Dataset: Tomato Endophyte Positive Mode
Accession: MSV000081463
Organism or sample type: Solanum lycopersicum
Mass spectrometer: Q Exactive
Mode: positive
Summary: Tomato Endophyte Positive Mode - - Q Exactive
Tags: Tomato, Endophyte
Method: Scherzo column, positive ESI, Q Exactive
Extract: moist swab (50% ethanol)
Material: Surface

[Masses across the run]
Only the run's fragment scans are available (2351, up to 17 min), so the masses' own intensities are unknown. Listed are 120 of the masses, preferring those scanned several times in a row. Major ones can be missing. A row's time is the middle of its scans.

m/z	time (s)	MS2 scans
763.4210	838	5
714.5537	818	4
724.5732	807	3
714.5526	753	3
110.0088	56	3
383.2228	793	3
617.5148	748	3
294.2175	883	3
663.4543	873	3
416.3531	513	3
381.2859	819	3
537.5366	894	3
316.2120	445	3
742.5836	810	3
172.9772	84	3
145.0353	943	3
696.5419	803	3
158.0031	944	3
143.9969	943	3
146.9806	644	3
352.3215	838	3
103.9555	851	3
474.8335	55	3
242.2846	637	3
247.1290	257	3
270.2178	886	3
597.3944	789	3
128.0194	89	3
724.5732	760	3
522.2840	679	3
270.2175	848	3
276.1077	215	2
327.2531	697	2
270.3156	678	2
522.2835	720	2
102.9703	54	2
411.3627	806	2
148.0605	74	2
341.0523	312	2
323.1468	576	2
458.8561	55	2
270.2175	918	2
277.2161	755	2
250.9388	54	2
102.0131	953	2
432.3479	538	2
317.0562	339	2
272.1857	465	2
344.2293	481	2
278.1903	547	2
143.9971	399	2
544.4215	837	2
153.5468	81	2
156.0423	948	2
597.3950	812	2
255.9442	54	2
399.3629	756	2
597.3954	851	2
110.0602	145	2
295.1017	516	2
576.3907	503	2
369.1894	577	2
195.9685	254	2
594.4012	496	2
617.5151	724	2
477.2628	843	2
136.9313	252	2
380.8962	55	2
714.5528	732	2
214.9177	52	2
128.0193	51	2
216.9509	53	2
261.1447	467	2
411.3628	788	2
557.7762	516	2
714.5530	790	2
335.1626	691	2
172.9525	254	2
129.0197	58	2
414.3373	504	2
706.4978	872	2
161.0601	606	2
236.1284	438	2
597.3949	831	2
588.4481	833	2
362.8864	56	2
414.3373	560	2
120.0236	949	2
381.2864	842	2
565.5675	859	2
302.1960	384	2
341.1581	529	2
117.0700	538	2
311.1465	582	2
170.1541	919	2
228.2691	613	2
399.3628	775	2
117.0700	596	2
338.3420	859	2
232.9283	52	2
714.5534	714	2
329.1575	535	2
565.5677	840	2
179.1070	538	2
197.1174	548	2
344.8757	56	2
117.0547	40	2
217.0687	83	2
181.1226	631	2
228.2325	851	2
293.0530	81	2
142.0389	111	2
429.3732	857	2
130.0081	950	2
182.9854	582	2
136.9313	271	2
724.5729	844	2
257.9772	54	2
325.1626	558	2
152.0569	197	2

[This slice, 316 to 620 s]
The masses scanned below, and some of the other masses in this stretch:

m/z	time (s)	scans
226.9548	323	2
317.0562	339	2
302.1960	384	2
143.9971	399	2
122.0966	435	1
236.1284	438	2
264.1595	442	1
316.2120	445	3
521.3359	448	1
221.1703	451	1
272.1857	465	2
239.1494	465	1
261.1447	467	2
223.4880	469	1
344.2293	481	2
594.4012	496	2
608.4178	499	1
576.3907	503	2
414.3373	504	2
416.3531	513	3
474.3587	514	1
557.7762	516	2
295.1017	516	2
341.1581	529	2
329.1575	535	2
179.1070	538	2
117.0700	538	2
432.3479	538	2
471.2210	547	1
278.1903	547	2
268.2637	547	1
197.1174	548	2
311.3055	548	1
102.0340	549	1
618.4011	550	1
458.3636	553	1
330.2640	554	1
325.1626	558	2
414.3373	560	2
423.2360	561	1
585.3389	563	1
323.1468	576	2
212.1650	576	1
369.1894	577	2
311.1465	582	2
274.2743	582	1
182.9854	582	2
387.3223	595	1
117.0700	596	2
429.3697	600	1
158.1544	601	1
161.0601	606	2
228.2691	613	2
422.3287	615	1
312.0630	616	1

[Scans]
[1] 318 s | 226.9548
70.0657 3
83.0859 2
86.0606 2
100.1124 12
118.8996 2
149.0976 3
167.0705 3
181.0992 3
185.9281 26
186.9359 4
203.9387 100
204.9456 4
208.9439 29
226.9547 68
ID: Likely inorganic or metal-containing ion. (p = 0.80)

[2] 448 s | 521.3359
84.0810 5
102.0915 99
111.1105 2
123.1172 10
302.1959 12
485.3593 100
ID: Losses from the precursor: HCl to 485.3593. Small ions: 123.1172 C9H15+, 84.0810 C5H10N+. Formula: undetermined. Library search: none.

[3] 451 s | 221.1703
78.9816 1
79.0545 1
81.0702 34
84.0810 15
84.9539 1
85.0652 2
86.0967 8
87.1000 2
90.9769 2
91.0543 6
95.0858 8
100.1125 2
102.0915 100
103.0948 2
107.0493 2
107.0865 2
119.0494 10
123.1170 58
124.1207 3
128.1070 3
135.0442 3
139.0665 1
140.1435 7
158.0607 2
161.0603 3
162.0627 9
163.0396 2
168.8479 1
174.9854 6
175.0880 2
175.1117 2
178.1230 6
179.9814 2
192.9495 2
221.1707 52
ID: Small ions: 86.0967 C5H12N+. Formula: undetermined. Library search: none.

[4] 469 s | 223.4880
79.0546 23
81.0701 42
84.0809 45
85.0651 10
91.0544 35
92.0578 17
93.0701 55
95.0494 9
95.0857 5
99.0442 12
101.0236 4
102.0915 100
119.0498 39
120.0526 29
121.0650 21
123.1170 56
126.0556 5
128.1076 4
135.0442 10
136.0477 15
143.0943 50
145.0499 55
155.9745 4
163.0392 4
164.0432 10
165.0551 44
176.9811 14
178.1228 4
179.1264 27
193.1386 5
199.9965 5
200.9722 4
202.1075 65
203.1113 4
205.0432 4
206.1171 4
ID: Formula: undetermined. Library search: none.

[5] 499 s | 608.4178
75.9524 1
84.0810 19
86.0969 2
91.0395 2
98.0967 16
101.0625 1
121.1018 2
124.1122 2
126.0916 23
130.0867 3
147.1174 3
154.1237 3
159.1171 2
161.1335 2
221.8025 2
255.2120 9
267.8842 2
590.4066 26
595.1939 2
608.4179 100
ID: Losses from the precursor: H2O to 590.4066. Formula candidates: C34H58NO8+ 0.84; C31H62NO8S+ 0.10. If right, neutral C34H57NO8, [M+H]+. If C34H58NO8+: fragment formulas: 590.4066 C34H56NO7+, 255.2120 C19H27+, 161.1335 C12H17+, 159.1171 C12H15+, 154.1237 C9H16NO+, 147.1174 C11H15+, 130.0867 C6H12NO2+, 126.0916 C7H12NO+, 124.1122 C8H14N+, 121.1018 C9H13+, 98.0967 C6H12N+, 91.0395 C3H7O3+, 86.0969 C5H12N+, 84.0810 C5H10N+. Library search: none.

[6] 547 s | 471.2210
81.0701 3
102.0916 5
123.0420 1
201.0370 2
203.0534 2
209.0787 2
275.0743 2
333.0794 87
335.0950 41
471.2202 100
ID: Ion C21H36NaO10+, likely [M+Na]+ of C21H36O10; structure open. (p = 0.99).
Annotated peaks:
  333.0794 = C11H18NaO10+
  335.0950 = C11H20NaO10+
  471.2202 = precursor
Possible structures for C21H36O10 [M+Na]+ (probability):
  CC(C)=CCCC(C)=CCOC1OC(COC2OC(CO)C(O)C2O)C(O)C(O)C1O, p=0.09
  Linalyl beta-vicianoside, C=CC(C)(CCC=C(C)C)OC1OC(COC2OCC(O)C(O)C2O)C(O)C(O)C1O, p=0.06
  C=CC(C)(CCC=C(C)C)OC1OC(COC2OC(CO)C(O)C2O)C(O)C(O)C1O, p=0.05
  C=CC(C)(CCC=C(C)C)OC1OC(COC2OCC(O)(CO)C2O)C(O)C(O)C1O, p=0.04
  something else, p=0.76

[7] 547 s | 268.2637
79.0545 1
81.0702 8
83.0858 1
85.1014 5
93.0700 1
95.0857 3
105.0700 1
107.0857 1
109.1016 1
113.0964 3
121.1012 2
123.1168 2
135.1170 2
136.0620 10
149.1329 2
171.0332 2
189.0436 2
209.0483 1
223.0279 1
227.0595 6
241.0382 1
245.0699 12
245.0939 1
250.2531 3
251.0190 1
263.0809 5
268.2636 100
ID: Ion formula probably C17H34NO+.

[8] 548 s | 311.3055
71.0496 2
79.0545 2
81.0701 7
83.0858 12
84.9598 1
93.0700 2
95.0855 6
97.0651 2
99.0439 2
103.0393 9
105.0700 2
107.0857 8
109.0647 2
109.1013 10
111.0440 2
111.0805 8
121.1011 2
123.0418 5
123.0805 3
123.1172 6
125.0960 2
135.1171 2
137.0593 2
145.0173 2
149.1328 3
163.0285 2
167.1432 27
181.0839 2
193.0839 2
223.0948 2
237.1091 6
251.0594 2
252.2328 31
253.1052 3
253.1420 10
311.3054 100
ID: Composition C19H39N2O+; not identified further. Another ion of the same compound would help confirm this. (p = 0.94).
Annotated peaks:
  71.0496 = C4H7O+
  79.0545 = C6H7+
  81.0701 = C6H9+
  83.0858 = C6H11+
  93.0700 = C7H9+
  95.0855 = C7H11+
  97.0651 = C6H9O+
  105.0700 = C8H9+
  107.0857 = C8H11+
  109.0647 = C7H9O+
  109.1013 = C8H13+
  111.0805 = C7H11O+
  121.1011 = C9H13+
  123.0805 = C8H11O+
  123.1172 = C9H15+
  125.0960 = C8H13O+
  135.1171 = C10H15+
  149.1328 = C11H17+
  167.1432 = C11H19O+
  252.2328 = C16H30NO+
  311.3054 = precursor

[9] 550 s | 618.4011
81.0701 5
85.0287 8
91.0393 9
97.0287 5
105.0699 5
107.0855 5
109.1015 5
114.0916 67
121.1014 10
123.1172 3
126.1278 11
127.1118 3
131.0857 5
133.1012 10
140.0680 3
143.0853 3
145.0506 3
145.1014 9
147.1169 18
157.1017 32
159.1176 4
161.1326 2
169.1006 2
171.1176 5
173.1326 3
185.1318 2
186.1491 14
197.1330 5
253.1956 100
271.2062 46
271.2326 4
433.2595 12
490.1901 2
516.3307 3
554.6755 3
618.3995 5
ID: Ion C35H56NO8+, likely [M+H]+ of C35H55NO8; structure open. (p = 0.97). Likely class: Steroids and steroid derivatives.
Annotated peaks:
  81.0701 = C6H9+
  85.0287 = C4H5O2+
  91.0393 = C3H7O3+
  97.0287 = C5H5O2+
  105.0699 = C8H9+
  107.0855 = C8H11+
  109.1015 = C8H13+
  114.0916 = C6H12NO+
  121.1014 = C9H13+
  126.1278 = C8H16N+
  131.0857 = C10H11+
  133.1012 = C10H13+
  145.1014 = C11H13+
  147.1169 = C11H15+
  157.1017 = C12H13+
  171.1176 = C13H15+
  186.1491 = C10H20NO2+
  197.1330 = C15H17+
  253.1956 = C19H25+
  271.2062 = C19H27O+
  433.2595 = C25H37O6+
  618.3995 = precursor
Possible structures for C35H55NO8 [M+H]+ (probability):
  CC(=O)N1CC(C)CCC12OC1CC3C4CC=C5CC(OC6OC(CO)C(O)C(O)C6O)CCC5(C)C4CCC3(C)C1C2C (in silico), p=0.21
  something else, p=0.79

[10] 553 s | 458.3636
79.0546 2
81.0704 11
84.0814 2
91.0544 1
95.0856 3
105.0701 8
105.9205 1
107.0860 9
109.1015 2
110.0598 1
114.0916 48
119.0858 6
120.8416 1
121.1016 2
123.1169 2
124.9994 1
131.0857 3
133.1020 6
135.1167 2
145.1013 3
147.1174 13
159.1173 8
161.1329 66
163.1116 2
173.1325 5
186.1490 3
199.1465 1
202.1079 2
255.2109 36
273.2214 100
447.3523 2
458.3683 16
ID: Ion C29H48NO3+, likely [M+H]+ of C29H47NO3; structure open. (p = 0.98). Likely class: Steroids and steroid derivatives.
Annotated peaks:
  81.0704 = C6H9+
  105.0701 = C8H9+
  107.0860 = C8H11+
  114.0916 = C6H12NO+
  119.0858 = C9H11+
  133.1020 = C10H13+
  147.1174 = C11H15+
  159.1173 = C12H15+
  161.1329 = C12H17+
  173.1325 = C13H17+
  255.2109 = C19H27+
  273.2214 = C19H29O+
  458.3683 = precursor
Possible structures for C29H47NO3 [M+H]+ (probability):
  CC(=O)N1CC(C)CCC12OC1CC3C4CCC5CC(O)CCC5(C)C4CCC3(C)C1C2C, p=0.53
  CC(=O)NCC(C)CCC1=C(C)C2C(CC3C4CCC5CC(O)CCC5(C)C4CCC32C)O1, p=0.07
  CC(=O)OC1CCC2(C)C(CCC3C2CCC2(C)C3CC3OC4(CCC(C)CN4)C(C)C32)C1, p=0.06
  something else, p=0.34

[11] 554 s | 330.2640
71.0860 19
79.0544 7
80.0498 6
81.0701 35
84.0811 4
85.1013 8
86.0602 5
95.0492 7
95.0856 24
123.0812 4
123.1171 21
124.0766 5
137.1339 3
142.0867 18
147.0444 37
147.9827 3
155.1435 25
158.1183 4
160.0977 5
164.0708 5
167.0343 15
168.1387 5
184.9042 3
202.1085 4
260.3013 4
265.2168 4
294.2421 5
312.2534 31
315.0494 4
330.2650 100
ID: Ion C18H36NO4+, likely [M+H]+ of C18H35NO4; structure open. (p = 0.91).
Annotated peaks:
  71.0860 = C5H11+
  79.0544 = C6H7+
  80.0498 = C5H6N+
  81.0701 = C6H9+
  84.0811 = C5H10N+
  85.1013 = C6H13+
  86.0602 = C4H8NO+
  95.0492 = C6H7O+
  95.0856 = C7H11+
  123.0812 = C8H11O+
  123.1171 = C9H15+
  124.0766 = C7H10NO+
  142.0867 = C7H12NO2+
  155.1435 = C10H19O+
  158.1183 = C8H16NO2+
  160.0977 = C7H14NO3+
  168.1387 = C10H18NO+
  202.1085 = C9H16NO4+
  265.2168 = C17H29O2+
  294.2421 = C18H32NO2+
  312.2534 = C18H34NO3+
  330.2650 = precursor

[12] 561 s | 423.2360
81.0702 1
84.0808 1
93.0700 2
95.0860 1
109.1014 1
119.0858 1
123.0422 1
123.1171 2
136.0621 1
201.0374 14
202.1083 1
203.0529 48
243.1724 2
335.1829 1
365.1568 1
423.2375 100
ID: Ion C21H36NaO7+, likely [M+Na]+ of C21H36O7; structure open. (p = 0.92).
Annotated peaks:
  123.1171 = C9H15+
  201.0374 = C6H10NaO6+
  203.0529 = C6H12NaO6+
  423.2375 = precursor
Possible structures for C21H36O7 [M+Na]+ (probability):
  C=CC(C)(CCC=C(C)C(O)CC=C(C)C)OC1OC(CO)C(O)C(O)C1O, p=0.10
  something else, p=0.90

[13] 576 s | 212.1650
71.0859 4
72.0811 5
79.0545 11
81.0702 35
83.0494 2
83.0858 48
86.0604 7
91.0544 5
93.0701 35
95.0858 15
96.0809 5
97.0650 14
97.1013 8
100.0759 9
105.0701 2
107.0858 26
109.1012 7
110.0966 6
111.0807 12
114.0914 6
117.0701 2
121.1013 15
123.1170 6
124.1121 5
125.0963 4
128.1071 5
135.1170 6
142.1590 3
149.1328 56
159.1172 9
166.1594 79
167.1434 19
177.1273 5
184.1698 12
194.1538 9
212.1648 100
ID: Composition C12H22NO2+; not identified further. (p = 1.00).
Annotated peaks:
  71.0859 = C5H11+
  72.0811 = C4H10N+
  79.0545 = C6H7+
  81.0702 = C6H9+
  83.0858 = C6H11+
  86.0604 = C4H8NO+
  91.0544 = C7H7+
  93.0701 = C7H9+
  95.0858 = C7H11+
  96.0809 = C6H10N+
  97.0650 = C6H9O+
  97.1013 = C7H13+
  100.0759 = C5H10NO+
  107.0858 = C8H11+
  109.1012 = C8H13+
  110.0966 = C7H12N+
  111.0807 = C7H11O+
  114.0914 = C6H12NO+
  121.1013 = C9H13+
  123.1170 = C9H15+
  124.1121 = C8H14N+
  125.0963 = C8H13O+
  128.1071 = C7H14NO+
  135.1170 = C10H15+
  142.1590 = C9H20N+
  149.1328 = C11H17+
  159.1172 = C12H15+
  166.1594 = C11H20N+
  167.1434 = C11H19O+
  177.1273 = C12H17O+
  184.1698 = C11H22NO+
  194.1538 = C12H20NO+
  212.1648 = precursor

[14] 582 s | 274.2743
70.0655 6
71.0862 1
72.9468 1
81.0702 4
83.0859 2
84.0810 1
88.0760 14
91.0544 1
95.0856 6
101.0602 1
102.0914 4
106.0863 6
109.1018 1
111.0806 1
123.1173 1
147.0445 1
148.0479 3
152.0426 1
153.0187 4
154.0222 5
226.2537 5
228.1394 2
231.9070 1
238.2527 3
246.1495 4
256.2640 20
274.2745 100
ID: Composition C16H36NO2+; not identified further. (p = 1.00).
Annotated peaks:
  71.0862 = C5H11+
  81.0702 = C6H9+
  83.0859 = C6H11+
  95.0856 = C7H11+
  101.0602 = C5H9O2+
  111.0806 = C7H11O+
  123.1173 = C9H15+
  226.2537 = C15H32N+
  238.2527 = C16H32N+
  256.2640 = C16H34NO+
  274.2745 = precursor

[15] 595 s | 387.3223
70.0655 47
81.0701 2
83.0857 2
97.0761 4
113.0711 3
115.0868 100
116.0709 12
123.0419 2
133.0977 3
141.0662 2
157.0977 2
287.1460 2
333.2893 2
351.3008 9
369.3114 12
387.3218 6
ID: Tentative: 3-hydroxyhexadecanoyl ornithine (C21H42N2O4, [M+H]+), CCCCCCCCCCCCCC(O)CC(=O)NC(CCCN)C(=O)O, or a close isomer. Chain, branch and double-bond positions are not determined.
Annotated peaks:
  70.0655 = C4H8N+
  81.0701 = C6H9+
  83.0857 = C6H11+
  113.0711 = C5H9N2O+
  115.0868 = C5H11N2O+
  116.0709 = C5H10NO2+
  133.0977 = C5H13N2O2+
  351.3008 = C21H39N2O2+
  369.3114 = C21H41N2O3+
  387.3218 = precursor

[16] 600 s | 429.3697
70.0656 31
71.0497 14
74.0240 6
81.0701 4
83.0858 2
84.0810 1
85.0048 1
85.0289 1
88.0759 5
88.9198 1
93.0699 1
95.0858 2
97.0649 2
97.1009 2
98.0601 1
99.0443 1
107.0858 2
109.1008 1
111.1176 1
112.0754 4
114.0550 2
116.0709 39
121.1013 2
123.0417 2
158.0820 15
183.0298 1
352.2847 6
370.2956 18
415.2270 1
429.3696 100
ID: Ion formula probably C24H49N2O4+. (p = 0.70). Likely class: Carboxylic acids and derivatives.
Annotated peaks:
  70.0656 = C4H8N+
  71.0497 = C4H7O+
  74.0240 = C2H4NO2+
  81.0701 = C6H9+
  83.0858 = C6H11+
  88.0759 = C4H10NO+
  95.0858 = C7H11+
  97.0649 = C6H9O+
  97.1009 = C7H13+
  112.0754 = C6H10NO+
  114.0550 = C5H8NO2+
  116.0709 = C5H10NO2+
  121.1013 = C9H13+
  158.0820 = C7H12NO3+
  352.2847 = C21H38NO3+
  370.2956 = C21H40NO4+
  429.3696 = precursor

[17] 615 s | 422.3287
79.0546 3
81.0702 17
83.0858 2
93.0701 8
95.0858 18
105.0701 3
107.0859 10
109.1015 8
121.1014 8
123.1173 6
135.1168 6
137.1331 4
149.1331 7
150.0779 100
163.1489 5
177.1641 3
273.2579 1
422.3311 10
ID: Ion C26H40N5+, likely [M]+ of C26H40N5; structure open. (p = 0.96).
Annotated peaks:
  81.0702 = C6H9+
  93.0701 = C7H9+
  95.0858 = C7H11+
  107.0859 = C8H11+
  109.1015 = C8H13+
  121.1014 = C9H13+
  123.1173 = C9H15+
  135.1168 = C10H15+
  149.1331 = C11H17+
  150.0779 = C6H8N5+
  163.1489 = C12H19+
  422.3311 = precursor
Possible structures for C26H40N5 [M]+ (probability):
  CC(=CC[n+]1cn(C)c2ncnc(N)c21)CCC1(C)C(C)CCC2(C)C(C)=CCCC21, p=0.17
  CC(=CCn1c[n+](C)c2ncnc(N)c21)CCC1(C)C2=CCCC(C)(C)C2CCC1C, p=0.13
  CC(=CCn1c[n+](C)c2c(N)ncnc21)CCC1(C)C(C)CCC2(C)C(C)=CCCC21, p=0.12
  agelasine D, C=C1CCC2C(C)(C)CCCC2(C)C1CCC(C)=CCn1c[n+](C)c2ncnc(N)c21, p=0.07
  CC(=CC[N+]1=CN(C)c2nncc(N)c21)CCC1(C)C2=CCCC(C)(C)C2CCC1C, p=0.07
  something else, p=0.44

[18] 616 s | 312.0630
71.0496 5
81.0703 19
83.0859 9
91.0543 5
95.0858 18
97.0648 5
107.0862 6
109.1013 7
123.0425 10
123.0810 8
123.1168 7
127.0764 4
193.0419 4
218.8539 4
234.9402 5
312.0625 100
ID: Small ions: 127.0764 C7H11O2+, 123.0810 C8H11O+, 109.1013 C8H13+, 107.0862 C8H11+, 95.0858 C7H11+, 91.0543 C7H7+, 83.0859 C6H11+, 81.0703 C6H9+, 71.0496 C4H7O+. Often a marker: 91.0543 (benzyl or tropylium); isomers are possible. Formula: undetermined. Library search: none.

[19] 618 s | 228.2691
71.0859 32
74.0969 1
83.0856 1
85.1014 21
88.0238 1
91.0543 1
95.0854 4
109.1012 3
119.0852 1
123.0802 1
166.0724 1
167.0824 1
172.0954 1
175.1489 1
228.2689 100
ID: Composition C15H34N+; not identified further. (p = 1.00). Likely class: Organonitrogen compounds.
Annotated peaks:
  71.0859 = C5H11+
  85.1014 = C6H13+
  228.2689 = precursor

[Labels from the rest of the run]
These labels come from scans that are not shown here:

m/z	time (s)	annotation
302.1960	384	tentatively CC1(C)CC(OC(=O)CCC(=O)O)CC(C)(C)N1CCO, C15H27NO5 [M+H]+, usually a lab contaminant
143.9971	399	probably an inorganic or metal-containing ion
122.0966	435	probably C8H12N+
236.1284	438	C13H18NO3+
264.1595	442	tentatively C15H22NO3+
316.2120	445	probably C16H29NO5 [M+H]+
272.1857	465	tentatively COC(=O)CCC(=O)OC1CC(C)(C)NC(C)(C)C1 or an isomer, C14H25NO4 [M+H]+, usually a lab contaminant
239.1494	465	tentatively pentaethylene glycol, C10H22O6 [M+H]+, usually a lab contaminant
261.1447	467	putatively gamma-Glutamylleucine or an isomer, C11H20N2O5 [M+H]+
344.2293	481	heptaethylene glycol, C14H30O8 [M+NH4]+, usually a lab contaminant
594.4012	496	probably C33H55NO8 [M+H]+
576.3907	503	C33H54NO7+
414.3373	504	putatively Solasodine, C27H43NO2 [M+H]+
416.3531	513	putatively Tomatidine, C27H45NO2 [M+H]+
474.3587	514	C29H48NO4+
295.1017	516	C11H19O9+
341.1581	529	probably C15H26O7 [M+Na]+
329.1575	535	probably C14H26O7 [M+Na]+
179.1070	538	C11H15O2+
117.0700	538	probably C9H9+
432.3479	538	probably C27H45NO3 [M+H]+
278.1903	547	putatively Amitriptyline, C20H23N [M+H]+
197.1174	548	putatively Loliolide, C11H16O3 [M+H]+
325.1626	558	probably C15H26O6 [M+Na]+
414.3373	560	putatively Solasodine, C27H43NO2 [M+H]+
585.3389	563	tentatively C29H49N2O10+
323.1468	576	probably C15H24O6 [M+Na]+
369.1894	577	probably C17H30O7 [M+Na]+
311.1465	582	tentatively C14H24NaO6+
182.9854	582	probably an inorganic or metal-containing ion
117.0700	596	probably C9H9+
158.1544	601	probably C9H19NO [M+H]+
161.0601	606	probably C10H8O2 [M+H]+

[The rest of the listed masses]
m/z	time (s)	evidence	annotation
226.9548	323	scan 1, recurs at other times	probably an inorganic or metal-containing ion (perhaps background, or a peak's tail)
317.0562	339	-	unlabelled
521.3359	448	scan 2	unlabelled
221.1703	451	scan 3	unlabelled
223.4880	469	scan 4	unlabelled
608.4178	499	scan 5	unlabelled
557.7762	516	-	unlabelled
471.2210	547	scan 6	probably C21H36O10 [M+Na]+
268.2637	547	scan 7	tentatively C17H34NO+
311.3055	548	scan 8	probably C19H39N2O+
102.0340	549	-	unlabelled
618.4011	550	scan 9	probably C35H55NO8 [M+H]+
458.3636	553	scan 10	probably C29H47NO3 [M+H]+
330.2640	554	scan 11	probably C18H35NO4 [M+H]+
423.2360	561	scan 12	probably C21H36O7 [M+Na]+
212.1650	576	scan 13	C12H22NO2+
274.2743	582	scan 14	C16H36NO2+
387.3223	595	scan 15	tentatively 3-hydroxyhexadecanoyl ornithine or an isomer, C21H42N2O4 [M+H]+
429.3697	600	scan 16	tentatively C24H49N2O4+
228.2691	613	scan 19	C15H34N+
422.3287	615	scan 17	probably C26H40N5 [M]+
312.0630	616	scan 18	unlabelled